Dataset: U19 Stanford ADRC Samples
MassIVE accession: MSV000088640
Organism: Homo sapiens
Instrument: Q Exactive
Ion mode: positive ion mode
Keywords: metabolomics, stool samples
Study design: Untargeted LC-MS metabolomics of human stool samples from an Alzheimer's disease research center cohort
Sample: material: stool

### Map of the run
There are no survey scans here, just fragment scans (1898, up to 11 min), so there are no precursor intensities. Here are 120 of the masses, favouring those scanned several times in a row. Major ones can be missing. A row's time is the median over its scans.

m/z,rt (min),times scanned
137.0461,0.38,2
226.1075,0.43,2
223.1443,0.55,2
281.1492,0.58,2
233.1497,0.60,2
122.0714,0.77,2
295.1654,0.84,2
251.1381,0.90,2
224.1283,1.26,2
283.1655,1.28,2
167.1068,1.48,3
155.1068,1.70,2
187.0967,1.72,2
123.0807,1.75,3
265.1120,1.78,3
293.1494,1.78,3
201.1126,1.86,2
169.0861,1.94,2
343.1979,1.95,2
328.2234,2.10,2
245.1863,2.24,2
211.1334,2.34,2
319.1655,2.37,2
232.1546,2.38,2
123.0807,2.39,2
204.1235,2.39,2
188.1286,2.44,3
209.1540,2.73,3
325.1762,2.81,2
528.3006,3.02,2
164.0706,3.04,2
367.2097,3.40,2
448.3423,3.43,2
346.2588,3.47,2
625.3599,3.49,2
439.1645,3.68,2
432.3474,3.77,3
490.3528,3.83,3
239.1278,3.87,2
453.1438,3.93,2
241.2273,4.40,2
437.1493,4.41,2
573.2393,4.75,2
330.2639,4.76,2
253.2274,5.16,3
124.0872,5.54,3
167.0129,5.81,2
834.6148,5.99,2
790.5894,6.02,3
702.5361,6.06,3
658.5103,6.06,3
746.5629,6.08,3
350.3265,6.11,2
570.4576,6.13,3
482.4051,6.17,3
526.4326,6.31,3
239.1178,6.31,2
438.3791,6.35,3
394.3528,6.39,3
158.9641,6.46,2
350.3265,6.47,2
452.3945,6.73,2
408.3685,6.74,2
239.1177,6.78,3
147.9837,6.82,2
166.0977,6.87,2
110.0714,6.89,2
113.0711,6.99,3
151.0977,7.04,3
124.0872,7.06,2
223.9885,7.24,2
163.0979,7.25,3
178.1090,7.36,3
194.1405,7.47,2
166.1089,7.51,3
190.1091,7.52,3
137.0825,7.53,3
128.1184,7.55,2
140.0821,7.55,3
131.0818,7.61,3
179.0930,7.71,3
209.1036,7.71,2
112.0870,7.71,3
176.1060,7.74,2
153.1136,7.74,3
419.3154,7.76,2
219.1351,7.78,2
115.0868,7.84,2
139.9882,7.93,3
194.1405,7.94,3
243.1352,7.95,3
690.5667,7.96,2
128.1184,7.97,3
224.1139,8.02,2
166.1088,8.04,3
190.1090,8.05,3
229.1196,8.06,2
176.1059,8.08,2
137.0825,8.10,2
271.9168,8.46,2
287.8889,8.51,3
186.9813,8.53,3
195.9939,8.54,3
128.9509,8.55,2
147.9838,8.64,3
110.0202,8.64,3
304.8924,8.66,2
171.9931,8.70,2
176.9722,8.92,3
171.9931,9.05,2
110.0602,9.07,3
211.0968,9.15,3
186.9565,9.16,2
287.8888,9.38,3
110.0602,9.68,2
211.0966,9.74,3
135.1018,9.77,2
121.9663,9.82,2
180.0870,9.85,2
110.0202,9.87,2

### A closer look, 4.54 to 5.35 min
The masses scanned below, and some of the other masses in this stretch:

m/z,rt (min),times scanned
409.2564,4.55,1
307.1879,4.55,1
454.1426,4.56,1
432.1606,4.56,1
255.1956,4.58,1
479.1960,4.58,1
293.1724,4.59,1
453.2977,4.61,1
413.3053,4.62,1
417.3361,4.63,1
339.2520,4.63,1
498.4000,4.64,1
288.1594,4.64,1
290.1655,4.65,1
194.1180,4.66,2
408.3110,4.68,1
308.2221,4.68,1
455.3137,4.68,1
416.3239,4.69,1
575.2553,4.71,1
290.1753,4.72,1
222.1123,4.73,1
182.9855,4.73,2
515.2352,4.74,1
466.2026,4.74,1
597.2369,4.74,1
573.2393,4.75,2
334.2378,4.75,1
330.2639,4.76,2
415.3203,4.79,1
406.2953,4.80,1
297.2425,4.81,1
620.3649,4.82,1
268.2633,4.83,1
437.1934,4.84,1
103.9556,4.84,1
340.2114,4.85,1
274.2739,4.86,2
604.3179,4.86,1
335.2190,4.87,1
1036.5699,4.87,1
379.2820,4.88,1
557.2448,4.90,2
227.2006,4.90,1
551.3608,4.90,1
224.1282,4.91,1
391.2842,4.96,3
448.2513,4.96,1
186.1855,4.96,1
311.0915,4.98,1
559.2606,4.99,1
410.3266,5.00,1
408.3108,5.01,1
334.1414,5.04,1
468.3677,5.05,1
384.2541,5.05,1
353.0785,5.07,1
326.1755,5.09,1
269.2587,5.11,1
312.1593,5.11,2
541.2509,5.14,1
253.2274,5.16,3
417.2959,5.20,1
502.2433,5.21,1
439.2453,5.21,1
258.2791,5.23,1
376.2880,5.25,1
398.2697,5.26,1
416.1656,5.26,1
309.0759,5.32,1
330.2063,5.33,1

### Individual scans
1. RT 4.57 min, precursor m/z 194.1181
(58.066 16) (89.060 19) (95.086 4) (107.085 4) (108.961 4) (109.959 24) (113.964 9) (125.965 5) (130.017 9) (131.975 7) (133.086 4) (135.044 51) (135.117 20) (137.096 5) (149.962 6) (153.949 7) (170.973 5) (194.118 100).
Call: Tentative composition C11H16NO2+. Confidence 0.52.
Assigned peaks:
58.066 C3H8N+ (C8H8O2 lost)
95.086 C7H11+ (C4H5NO2 lost)
107.085 C8H11+ (C3H5NO2 lost)
135.044 C8H7O2+ (C3H9N lost)
135.117 C10H15+ (CHNO2 lost)
137.096 C9H13O+ (C2H3NO lost)
194.118 C11H16NO2+ precursor
Ranked candidates:
(4-carboxyphenyl)methyl-trimethylazanium, C[N+](C)(C)Cc1ccc(C(=O)O)cc1 as [M]+ (0.24)
1,3-Benzodioxolylbutanamine, CCC(N)Cc1ccc2c(c1)OCO2 as [M+H]+ (0.08)
none of these (0.68)

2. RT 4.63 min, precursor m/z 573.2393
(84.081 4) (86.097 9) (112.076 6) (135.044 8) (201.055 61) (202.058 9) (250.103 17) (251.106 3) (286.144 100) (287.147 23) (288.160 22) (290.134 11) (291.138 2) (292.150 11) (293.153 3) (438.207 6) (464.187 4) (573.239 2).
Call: Likely formula C33H33FN2O6 ([M+H]+, ion C33H34FN2O6+). A better scan would help confirm this. Confidence 0.91.
Assigned peaks:
84.081 C5H10N+
86.097 C5H12N+
112.076 C6H10NO+
135.044 C8H7O2+
250.103 C17H13FN+
286.144 C17H20NO3+
290.134 C20H17FN+
292.150 C20H19FN+
573.239 C33H34FN2O6+ precursor

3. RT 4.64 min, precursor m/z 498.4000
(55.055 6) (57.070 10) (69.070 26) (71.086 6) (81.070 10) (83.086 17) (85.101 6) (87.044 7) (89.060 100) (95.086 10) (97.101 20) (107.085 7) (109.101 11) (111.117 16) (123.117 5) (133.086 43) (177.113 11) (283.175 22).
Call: Likely formula C25H52O8 ([M+NH4]+, ion C25H56NO8+). Confidence 0.86.
Assigned peaks:
55.055 C4H7+
57.070 C4H9+
69.070 C5H9+
71.086 C5H11+
81.070 C6H9+
83.086 C6H11+
85.101 C6H13+
87.044 C4H7O2+
89.060 C4H9O2+
95.086 C7H11+
97.101 C7H13+
107.085 C8H11+
109.101 C8H13+
111.117 C8H15+
123.117 C9H15+
133.086 C6H13O3+
177.113 C8H17O4+
283.175 C12H27O7+
Ranked candidates for C25H52O8 [M+NH4]+:
CCCCCCCCCCCC(O)COCCOCCOCCOCCOCCOCCO (in silico) (0.10)
CCCCCCCCCCCOCCOCCOCCOCCOCCOCCOCCO (0.04)
none of these (0.86)

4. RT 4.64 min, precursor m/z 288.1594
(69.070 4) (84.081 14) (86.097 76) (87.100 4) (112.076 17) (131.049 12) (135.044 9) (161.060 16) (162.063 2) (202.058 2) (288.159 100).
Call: Composition C17H22NO3+; not identified further. Confidence 1.00. Class: Benzodioxoles.
Assigned peaks:
69.070 C5H9+
84.081 C5H10N+
86.097 C5H12N+
112.076 C6H10NO+ (C11H12O2 lost)
131.049 C9H7O+ (C8H15NO2 lost)
135.044 C8H7O2+ (C9H15NO lost)
161.060 C10H9O2+ (C7H13NO lost)
288.159 C17H22NO3+ precursor

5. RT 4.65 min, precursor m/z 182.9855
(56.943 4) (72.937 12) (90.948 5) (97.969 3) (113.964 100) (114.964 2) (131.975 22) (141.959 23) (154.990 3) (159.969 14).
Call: Reads as inorganic or metal-containing ion. Confidence 0.80.

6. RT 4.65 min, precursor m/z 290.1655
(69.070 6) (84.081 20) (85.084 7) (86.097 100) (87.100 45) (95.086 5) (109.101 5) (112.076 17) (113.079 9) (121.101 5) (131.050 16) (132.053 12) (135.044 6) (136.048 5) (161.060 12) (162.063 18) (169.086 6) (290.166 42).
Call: Small ions: 86.097 C5H12N+, 84.081 C5H10N+, 69.070 C5H9+. Commonly read as 86.097 (leucine or isoleucine immonium), 84.081 (lysine or pipecolate immonium), though other structures fit.

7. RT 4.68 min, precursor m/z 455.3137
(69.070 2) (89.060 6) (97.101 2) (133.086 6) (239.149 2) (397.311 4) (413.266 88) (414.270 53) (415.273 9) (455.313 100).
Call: Tentative composition C27H44NaO4+. Confidence 0.58.
Assigned peaks:
397.311 C27H41O2+
413.266 C24H38NaO4+ (C3H6 lost)
455.313 C27H44NaO4+ precursor
Ranked candidates for C27H44O4 [M+Na]+:
1-O-hexadecyl 2-O-propan-2-yl benzene-1,2-dicarboxylate, CCCCCCCCCCCCCCCCOC(=O)c1ccccc1C(=O)OC(C)C (0.29)
none of these (0.71)

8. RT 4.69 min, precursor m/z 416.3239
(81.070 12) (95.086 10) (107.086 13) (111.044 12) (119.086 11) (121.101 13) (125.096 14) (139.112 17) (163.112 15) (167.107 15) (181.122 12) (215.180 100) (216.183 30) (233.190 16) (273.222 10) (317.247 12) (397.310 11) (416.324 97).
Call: Small ions: 163.112 C11H15O+, 139.112 C9H15O+, 125.096 C8H13O+, 121.101 C9H13+, 119.086 C9H11+, 111.044 C6H7O2+, 107.086 C8H11+, 95.086 C7H11+, 81.070 C6H9+.

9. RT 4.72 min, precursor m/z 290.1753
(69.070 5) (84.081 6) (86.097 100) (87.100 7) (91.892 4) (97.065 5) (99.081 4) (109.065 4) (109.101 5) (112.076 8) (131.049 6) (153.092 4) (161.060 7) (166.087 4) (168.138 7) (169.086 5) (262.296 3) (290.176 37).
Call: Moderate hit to Tetrahydropiperine, O=C(CCCCc1ccc2c(c1)OCO2)N1CCCCC1; C17H23NO3 as [M+H]+. The formula is firmer than the structure.
Assigned peaks:
69.070 C5H9+
84.081 C5H10N+
86.097 C5H12N+
112.076 C6H10NO+ (C11H14O2 lost)
131.049 C9H7O+ (C8H17NO2 lost)
161.060 C10H9O2+ (C7H15NO lost)
168.138 C10H18NO+ (C7H6O2 lost)
290.176 C17H24NO3+ precursor

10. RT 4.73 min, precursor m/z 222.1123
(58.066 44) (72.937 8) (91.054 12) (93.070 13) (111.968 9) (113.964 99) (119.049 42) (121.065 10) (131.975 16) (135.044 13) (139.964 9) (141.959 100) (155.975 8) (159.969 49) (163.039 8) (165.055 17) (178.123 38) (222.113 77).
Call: Tentative composition C12H16NO3+. Much of the strong signal is not assigned to this ion.

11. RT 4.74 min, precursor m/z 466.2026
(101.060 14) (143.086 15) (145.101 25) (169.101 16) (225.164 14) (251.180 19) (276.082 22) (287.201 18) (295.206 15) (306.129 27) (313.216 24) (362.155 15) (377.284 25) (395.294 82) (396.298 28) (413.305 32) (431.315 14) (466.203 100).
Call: Likely formula C27H28FNO5 ([M+H]+, ion C27H29FNO5+). A better scan would help confirm this. Confidence 0.88.
Assigned peaks:
101.060 C5H9O2+
143.086 C11H11+
145.101 C11H13+
169.101 C13H13+
225.164 C17H21+
251.180 C19H23+
276.082 C18H11FNO+ (C9H18O4 lost)
295.206 C21H27O+ (C6H2FNO4 lost)
306.129 C20H17FNO+ (C7H12O4 lost)
466.203 C27H29FNO5+ precursor
Ranked candidates:
CC(C)c1c(C(=O)O)c(-c2ccccc2)c(-c2ccc(F)cc2)n1CCC1CC(O)CC(=O)O1 as [M+H]+ (0.07)
CC(C)n1c(CCC2CC(O)CC(=O)O2)c(-c2ccc(F)cc2)c(-c2ccccc2)c1C(=O)O as [M+H]+ (0.06)
CC(C)c1c2c(c(-c3ccc(F)cc3)n1CCC(O)CC(O)CC(=O)O)-c1ccccc1C2=O as [M+H]+ (in silico) (0.06)
CC(C)c1c(C(=O)O)c(-c2ccccc2)c(-c2ccc(F)cc2)n1CCC(O)CC(O)CC(=O)O as [M+H-H2O]+ (0.03)
none of these (0.78)

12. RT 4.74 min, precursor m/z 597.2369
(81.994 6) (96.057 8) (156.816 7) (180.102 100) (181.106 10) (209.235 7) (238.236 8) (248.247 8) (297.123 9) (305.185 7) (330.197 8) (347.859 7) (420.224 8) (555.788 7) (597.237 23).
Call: [M+Na]+ of C33H35FN2O6; probably ortho-Hydroxyatorvastatin, CC(C)c1c(C(=O)Nc2ccccc2O)c(-c2ccccc2)c(-c2ccc(F)cc2)n1CCC(O)CC(O)CC(=O)O or a near isomer. Confidence 0.77. Class: Pyrroles. A better scan would help confirm this.
Assigned peaks:
180.102 C10H14NO2+
597.237 C33H35FN2NaO6+ precursor
Ranked candidates for C33H35FN2O6 [M+Na]+:
ortho-Hydroxyatorvastatin, CC(C)c1c(C(=O)Nc2ccccc2O)c(-c2ccccc2)c(-c2ccc(F)cc2)n1CCC(O)CC(O)CC(=O)O (0.14)
para-Hydroxyatorvastatin, CC(C)c1c(C(=O)Nc2ccc(O)cc2)c(-c2ccccc2)c(-c2ccc(F)cc2)n1CCC(O)CC(O)CC(=O)O (0.10)
none of these (0.76)

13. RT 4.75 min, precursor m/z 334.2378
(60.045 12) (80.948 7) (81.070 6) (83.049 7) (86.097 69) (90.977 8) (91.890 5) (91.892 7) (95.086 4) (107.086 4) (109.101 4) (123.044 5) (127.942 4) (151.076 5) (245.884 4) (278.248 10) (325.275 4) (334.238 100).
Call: Composition C20H32NO3+; not identified further. Confidence 0.96.
Assigned peaks:
60.045 C2H6NO+
81.070 C6H9+
83.049 C5H7O+
86.097 C5H12N+
95.086 C7H11+
107.086 C8H11+
109.101 C8H13+
123.044 C7H7O2+
151.076 C9H11O2+ (C11H21NO lost)
278.248 C18H32NO+ (C2O2 lost)
334.238 C20H32NO3+ precursor

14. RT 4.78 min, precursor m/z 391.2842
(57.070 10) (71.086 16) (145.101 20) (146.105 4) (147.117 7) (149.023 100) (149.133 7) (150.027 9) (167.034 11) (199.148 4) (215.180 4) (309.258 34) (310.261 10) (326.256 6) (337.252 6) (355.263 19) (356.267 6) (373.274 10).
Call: [M+H]+ of C24H38O4; probably 12-Ketolithocholic acid, CC(CCC(=O)O)C1CCC2C3CCC4CC(O)CCC4(C)C3CC(=O)C12C or a near isomer. Confidence 0.75. Class: Steroids and steroid derivatives.
Assigned peaks:
57.070 C4H9+
71.086 C5H11+
145.101 C11H13+
147.117 C11H15+
149.023 C8H5O3+
149.133 C11H17+
167.034 C8H7O4+
309.258 C23H33+
337.252 C24H33O+ (3 H2O lost)
355.263 C24H35O2+ (2 H2O lost)
373.274 C24H37O3+ (H2O lost)
Ranked candidates for C24H38O4 [M+H]+:
12-Ketolithocholic acid, CC(CCC(=O)O)C1CCC2C3CCC4CC(O)CCC4(C)C3CC(=O)C12C (0.28)
3beta-Hydroxy-11-oxo-5beta-cholan-24-oic Acid, CC(CCC(=O)O)C1CCC2C3CCC4CC(O)CCC4(C)C3C(=O)CC12C (0.12)
3alpha,7beta-Dihydroxy-5beta-chol-22-en-24-oic Acid, CC(C=CC(=O)O)C1CCC2C3C(O)CC4CC(O)CCC4(C)C3CCC12C (0.06)
7beta-Hydroxy-12-oxo-5beta-cholan-24-oic Acid, CC(CCC(=O)O)C1CCC2C3C(O)CC4CCCCC4(C)C3CC(=O)C12C (0.05)
none of these (0.49)

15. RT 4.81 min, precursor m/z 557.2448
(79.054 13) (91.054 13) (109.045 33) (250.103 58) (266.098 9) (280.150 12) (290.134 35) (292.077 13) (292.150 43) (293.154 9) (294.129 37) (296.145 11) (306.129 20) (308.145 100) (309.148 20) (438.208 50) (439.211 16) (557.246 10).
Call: Likely formula C33H33FN2O5 ([M+H]+, ion C33H34FN2O5+). Confidence 0.94.
Assigned peaks:
79.054 C6H7+
91.054 C7H7+
109.045 C7H6F+
250.103 C17H13FN+
280.150 C19H19FN+
290.134 C20H17FN+
292.150 C20H19FN+
557.246 C33H34FN2O5+ precursor
Ranked candidates for C33H33FN2O5 [M+H]+:
CC(C)c1c(OC(=O)Nc2ccccc2)c(-c2ccccc2)c(-c2ccc(F)cc2)n1CCC1CC(O)CC(=O)O1 (0.17)
CC(C)c1c(C(=O)Nc2ccccc2)c(-c2ccccc2)c(-c2ccc(F)cc2)n1CCC(O)CC(=O)CC(=O)O (0.07)
none of these (0.76)

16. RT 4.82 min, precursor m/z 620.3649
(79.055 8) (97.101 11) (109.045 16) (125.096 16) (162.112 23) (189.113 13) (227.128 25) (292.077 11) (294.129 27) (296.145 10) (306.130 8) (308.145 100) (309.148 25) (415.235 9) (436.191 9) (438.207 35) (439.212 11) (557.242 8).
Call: Composition C30H54NO12+; not identified further. Confidence 0.99.
Assigned peaks:
79.055 C6H7+
97.101 C7H13+
125.096 C8H13O+
162.112 C7H16NO3+
189.113 C9H17O4+
227.128 C12H19O4+
294.129 C22H16N+
296.145 C22H18N+
308.145 C23H18N+
415.235 C21H35O8+

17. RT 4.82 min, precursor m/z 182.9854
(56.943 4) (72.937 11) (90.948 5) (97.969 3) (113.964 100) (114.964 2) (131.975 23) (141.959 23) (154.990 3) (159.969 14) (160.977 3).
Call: Reads as inorganic or metal-containing ion. Confidence 0.80.

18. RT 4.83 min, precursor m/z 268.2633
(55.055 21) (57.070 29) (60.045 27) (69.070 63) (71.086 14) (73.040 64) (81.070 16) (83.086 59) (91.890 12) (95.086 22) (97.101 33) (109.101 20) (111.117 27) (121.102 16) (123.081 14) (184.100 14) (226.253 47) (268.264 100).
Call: Composition C17H34NO+; not identified further. A better scan would help confirm this. Confidence 0.97.
Assigned peaks:
55.055 C4H7+
57.070 C4H9+
60.045 C2H6NO+
69.070 C5H9+ (C12H25NO lost)
71.086 C5H11+ (C12H23NO lost)
81.070 C6H9+ (C11H25NO lost)
83.086 C6H11+ (C11H23NO lost)
95.086 C7H11+ (C10H23NO lost)
97.101 C7H13+ (C10H21NO lost)
109.101 C8H13+ (C9H21NO lost)
111.117 C8H15+ (C9H19NO lost)
121.102 C9H13+
123.081 C8H11O+
226.253 C15H32N+ (C2H2O lost)
268.264 C17H34NO+ precursor
Ranked candidates for C17H33NO [M+H]+:
N-[(E)-pentadec-2-enyl]acetamide, CCCCCCCCCCCCC=CCNC(C)=O (0.11)
none of these (0.89)

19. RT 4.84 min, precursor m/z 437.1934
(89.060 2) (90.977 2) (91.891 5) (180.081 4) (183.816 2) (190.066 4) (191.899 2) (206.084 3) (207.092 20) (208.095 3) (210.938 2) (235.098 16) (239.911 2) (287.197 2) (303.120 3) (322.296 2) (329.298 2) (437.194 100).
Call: Tentative composition C24H30NaO6+. A better scan would help confirm this.

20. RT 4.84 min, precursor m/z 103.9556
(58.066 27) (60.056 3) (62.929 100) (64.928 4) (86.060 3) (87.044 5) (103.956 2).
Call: No annotation.

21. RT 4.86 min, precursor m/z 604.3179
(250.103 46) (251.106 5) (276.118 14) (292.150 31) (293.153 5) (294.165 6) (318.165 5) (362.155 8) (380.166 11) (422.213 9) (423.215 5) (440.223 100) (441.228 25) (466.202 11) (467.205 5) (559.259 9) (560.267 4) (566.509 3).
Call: Likely formula C35H39FN2O5 ([M+NH4]+, ion C35H43FN3O5+). Confidence 0.90. Class: Pyrroles.
Assigned peaks:
250.103 C17H13FN+
276.118 C19H15FN+
292.150 C20H19FN+
294.165 C20H21FN+
318.165 C22H21FN+
362.155 C23H21FNO2+
466.202 C27H29FNO5+ (C8H14N2 lost)
559.259 C33H36FN2O5+ (C2H7N lost)
Ranked candidates for C35H39FN2O5 [M+NH4]+:
CCOC(=O)CC(O)CC(O)CCn1c(-c2ccc(F)cc2)c(-c2ccccc2)c(C(=O)Nc2ccccc2)c1C(C)C (0.13)
none of these (0.87)

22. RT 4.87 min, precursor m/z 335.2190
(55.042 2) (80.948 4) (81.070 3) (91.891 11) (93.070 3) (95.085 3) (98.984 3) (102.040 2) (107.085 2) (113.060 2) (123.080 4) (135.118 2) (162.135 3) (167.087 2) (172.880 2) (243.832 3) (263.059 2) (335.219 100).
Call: Composition C18H32NaO4+; not identified further. A better scan would help confirm this.

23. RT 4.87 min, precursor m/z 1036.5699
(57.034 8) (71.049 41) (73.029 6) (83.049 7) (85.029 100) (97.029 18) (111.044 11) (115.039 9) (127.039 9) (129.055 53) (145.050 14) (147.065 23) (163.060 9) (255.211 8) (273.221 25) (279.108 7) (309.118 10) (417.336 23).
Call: Likely formula C50H82O21 ([M+NH4]+, ion C50H86NO21+). Confidence 0.99.
Assigned peaks:
57.034 C3H5O+
71.049 C4H7O+
73.029 C3H5O2+
83.049 C5H7O+
85.029 C4H5O2+
97.029 C5H5O2+
111.044 C6H7O2+
115.039 C5H7O3+
127.039 C6H7O3+
129.055 C6H9O3+
145.050 C6H9O4+
147.065 C6H11O4+
163.060 C6H11O5+
255.211 C19H27+
273.221 C19H29O+
279.108 C11H19O8+
309.118 C12H21O9+
417.336 C27H45O3+

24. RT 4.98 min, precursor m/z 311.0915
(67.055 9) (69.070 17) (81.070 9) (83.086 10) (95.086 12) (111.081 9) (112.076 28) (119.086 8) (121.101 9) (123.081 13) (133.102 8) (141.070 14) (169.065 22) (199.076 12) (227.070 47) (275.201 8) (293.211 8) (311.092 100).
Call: Composition C18H15O5+; not identified further.

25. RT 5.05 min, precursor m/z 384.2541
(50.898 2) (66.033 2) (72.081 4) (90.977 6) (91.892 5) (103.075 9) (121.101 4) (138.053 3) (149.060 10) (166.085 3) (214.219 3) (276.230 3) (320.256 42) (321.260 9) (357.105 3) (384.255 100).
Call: Small ions: 121.101 C9H13+, 103.075 C5H11O2+, 72.081 C4H10N+, 66.033 C4H4N+.

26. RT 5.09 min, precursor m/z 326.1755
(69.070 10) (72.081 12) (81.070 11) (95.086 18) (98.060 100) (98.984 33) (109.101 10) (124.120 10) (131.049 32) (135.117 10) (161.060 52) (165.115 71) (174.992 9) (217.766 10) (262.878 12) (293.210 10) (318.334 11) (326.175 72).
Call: Likely formula C20H23NO3 ([M+H]+, ion C20H24NO3+). Confidence 0.94. Class: Benzodioxoles.
Assigned peaks:
69.070 C5H9+
72.081 C4H10N+
81.070 C6H9+
95.086 C7H11+
98.060 C5H8NO+
109.101 C8H13+
131.049 C9H7O+ (C11H17NO2 lost)
135.117 C10H15+ (C10H9NO3 lost)
161.060 C10H9O2+ (C10H15NO lost)
165.115 C10H15NO+•
326.175 C20H24NO3+ precursor
Ranked candidates for C20H23NO3 [M+H]+:
O=C(C=CC=CCCC=Cc1ccc2c(c1)OCO2)N1CCCC1 (0.49)
none of these (0.51)

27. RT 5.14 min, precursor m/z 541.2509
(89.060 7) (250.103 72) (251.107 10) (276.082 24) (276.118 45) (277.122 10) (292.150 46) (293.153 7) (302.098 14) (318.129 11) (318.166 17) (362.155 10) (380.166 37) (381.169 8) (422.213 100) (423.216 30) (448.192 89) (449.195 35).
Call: Composition C33H34FN2O4+; not identified further. Confidence 1.00. Class: Pyrroles.
Assigned peaks:
250.103 C17H13FN+
276.118 C19H15FN+
292.150 C20H19FN+
318.166 C22H21FN+

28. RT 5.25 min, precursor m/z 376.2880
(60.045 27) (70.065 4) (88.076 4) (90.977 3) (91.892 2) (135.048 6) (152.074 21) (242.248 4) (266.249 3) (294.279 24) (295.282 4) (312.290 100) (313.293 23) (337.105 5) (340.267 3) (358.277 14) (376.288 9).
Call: Likely formula C20H41NO3S ([M+H]+, ion C20H42NO3S+). Confidence 0.84.
Assigned peaks:
60.045 C2H6NO+
70.065 C4H8N+
88.076 C4H10NO+
135.048 C5H11O2S+
152.074 C5H14NO2S+
242.248 C15H32NO+ (C5H10O2S lost)
294.279 C19H36NO+
312.290 C19H38NO2+ (CH4OS lost)
358.277 C20H40NO2S+ (H2O lost)
376.288 C20H42NO3S+ precursor

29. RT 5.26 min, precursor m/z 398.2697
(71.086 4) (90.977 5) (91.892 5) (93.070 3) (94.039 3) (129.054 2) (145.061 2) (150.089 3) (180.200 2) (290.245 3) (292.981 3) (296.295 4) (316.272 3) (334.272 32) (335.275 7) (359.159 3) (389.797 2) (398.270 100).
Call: Comes out with scan 28, and together they fit one molecule, C20H41NO3S, as [M+H]+ there and [M+Na]+ here. So this ion is probably C20H41NNaO3S+.
Assigned peaks:
71.086 C5H11+
93.070 C7H9+
129.054 C6H9O3+
150.089 C7H13NNaO+
290.245 C17H33NNaO+ (C3H8O2S lost)
296.295 C19H38NO+ (CH3NaO2S lost)
334.272 C19H37NNaO2+ (CH4OS lost)
398.270 C20H41NNaO3S+ precursor

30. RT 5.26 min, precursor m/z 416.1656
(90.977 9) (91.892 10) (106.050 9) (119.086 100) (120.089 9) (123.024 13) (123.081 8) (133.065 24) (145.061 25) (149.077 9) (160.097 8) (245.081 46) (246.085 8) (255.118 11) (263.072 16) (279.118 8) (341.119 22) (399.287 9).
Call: Small ions: 160.097 C7H14NO3+, 145.061 C5H9N2O3+, 123.081 C8H11O+, 119.086 C9H11+, 106.050 C3H8NO3+.

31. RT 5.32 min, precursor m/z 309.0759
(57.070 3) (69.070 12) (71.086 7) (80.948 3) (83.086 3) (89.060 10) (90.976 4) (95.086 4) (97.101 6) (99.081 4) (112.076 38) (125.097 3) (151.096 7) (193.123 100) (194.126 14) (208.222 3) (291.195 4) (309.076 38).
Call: Small ions: 112.076 C6H10NO+, 97.101 C7H13+, 89.060 C4H9O2+, 71.086 C5H11+, 69.070 C5H9+.

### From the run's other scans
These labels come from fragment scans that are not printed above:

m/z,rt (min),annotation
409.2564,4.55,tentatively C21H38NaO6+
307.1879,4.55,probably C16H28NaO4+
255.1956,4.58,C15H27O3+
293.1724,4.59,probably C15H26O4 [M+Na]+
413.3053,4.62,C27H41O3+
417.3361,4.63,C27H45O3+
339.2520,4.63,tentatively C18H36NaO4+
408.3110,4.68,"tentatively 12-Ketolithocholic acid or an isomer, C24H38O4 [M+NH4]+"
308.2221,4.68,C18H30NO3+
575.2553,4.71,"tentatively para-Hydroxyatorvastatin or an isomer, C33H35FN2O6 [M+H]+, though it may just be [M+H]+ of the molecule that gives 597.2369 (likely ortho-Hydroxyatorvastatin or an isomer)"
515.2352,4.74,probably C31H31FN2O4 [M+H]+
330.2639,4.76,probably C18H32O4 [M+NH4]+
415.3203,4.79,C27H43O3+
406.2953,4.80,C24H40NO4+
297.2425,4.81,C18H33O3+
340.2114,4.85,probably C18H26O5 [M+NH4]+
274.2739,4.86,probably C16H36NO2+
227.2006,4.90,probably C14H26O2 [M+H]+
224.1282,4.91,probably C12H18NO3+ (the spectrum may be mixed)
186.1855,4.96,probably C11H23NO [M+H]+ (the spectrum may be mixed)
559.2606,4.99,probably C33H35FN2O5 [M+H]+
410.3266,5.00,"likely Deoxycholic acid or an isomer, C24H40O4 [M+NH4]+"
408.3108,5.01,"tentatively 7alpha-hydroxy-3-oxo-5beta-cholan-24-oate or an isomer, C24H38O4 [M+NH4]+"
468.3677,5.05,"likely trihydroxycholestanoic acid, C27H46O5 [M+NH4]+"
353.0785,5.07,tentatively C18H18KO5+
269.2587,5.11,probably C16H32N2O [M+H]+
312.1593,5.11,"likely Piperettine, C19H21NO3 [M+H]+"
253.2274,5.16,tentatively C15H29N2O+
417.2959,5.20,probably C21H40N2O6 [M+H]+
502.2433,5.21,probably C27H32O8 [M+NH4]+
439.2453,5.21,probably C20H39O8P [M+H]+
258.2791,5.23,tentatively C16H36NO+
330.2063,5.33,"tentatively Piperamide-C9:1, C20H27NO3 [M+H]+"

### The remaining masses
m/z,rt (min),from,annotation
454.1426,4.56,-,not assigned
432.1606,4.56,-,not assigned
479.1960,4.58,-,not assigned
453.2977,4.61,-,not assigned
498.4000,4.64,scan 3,probably C25H52O8 [M+NH4]+
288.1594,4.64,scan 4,C17H22NO3+
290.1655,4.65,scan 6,not assigned
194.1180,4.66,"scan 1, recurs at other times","tentatively C11H16NO2+ (perhaps background, or a peak's tail)"
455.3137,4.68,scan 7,tentatively C27H44NaO4+
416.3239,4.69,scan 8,not assigned
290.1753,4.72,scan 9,"tentatively Tetrahydropiperine or an isomer, C17H23NO3 [M+H]+"
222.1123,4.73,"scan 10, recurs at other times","tentatively C12H16NO3+ (the spectrum may be mixed) (perhaps background, or a peak's tail)"
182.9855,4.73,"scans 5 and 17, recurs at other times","probably an inorganic or metal-containing ion (perhaps background, or a peak's tail)"
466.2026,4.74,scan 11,probably C27H28FNO5 [M+H]+
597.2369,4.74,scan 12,"likely ortho-Hydroxyatorvastatin or an isomer, C33H35FN2O6 [M+Na]+"
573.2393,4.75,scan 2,probably C33H33FN2O6 [M+H]+
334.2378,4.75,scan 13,C20H32NO3+
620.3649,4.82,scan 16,C30H54NO12+
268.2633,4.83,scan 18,probably C17H34NO+
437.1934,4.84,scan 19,tentatively C24H30NaO6+
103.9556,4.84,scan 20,not assigned
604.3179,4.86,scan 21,probably C35H39FN2O5 [M+NH4]+
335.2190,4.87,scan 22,probably C18H32NaO4+
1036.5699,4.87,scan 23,probably C50H82O21 [M+NH4]+
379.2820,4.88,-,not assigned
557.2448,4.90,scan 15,probably C33H33FN2O5 [M+H]+
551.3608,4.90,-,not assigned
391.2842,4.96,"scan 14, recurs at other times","likely 12-Ketolithocholic acid or an isomer, C24H38O4 [M+H]+ (perhaps background, or a peak's tail)"
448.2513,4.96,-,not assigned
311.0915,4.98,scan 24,probably C18H15O5+
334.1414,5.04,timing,probably [M+Na]+ of the molecule that gives 312.1593 (likely Piperettine)
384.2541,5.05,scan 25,not assigned
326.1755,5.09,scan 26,probably C20H23NO3 [M+H]+
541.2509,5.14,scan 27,C33H34FN2O4+
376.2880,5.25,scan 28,probably C20H41NO3S [M+H]+
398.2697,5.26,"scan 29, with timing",probably [M+Na]+ of the molecule that gives 376.2880 (C20H41NO3S)
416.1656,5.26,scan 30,not assigned
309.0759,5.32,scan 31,not assigned

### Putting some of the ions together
- At 5.11 min, 2 masses probably come from one molecule, likely Piperettine (C19H21NO3): 312.1593 [M+H]+ and 334.1414 [M+Na]+.
- At 5.25 min, 2 masses probably come from one molecule, C20H41NO3S: 376.2880 [M+H]+ and 398.2697 [M+Na]+.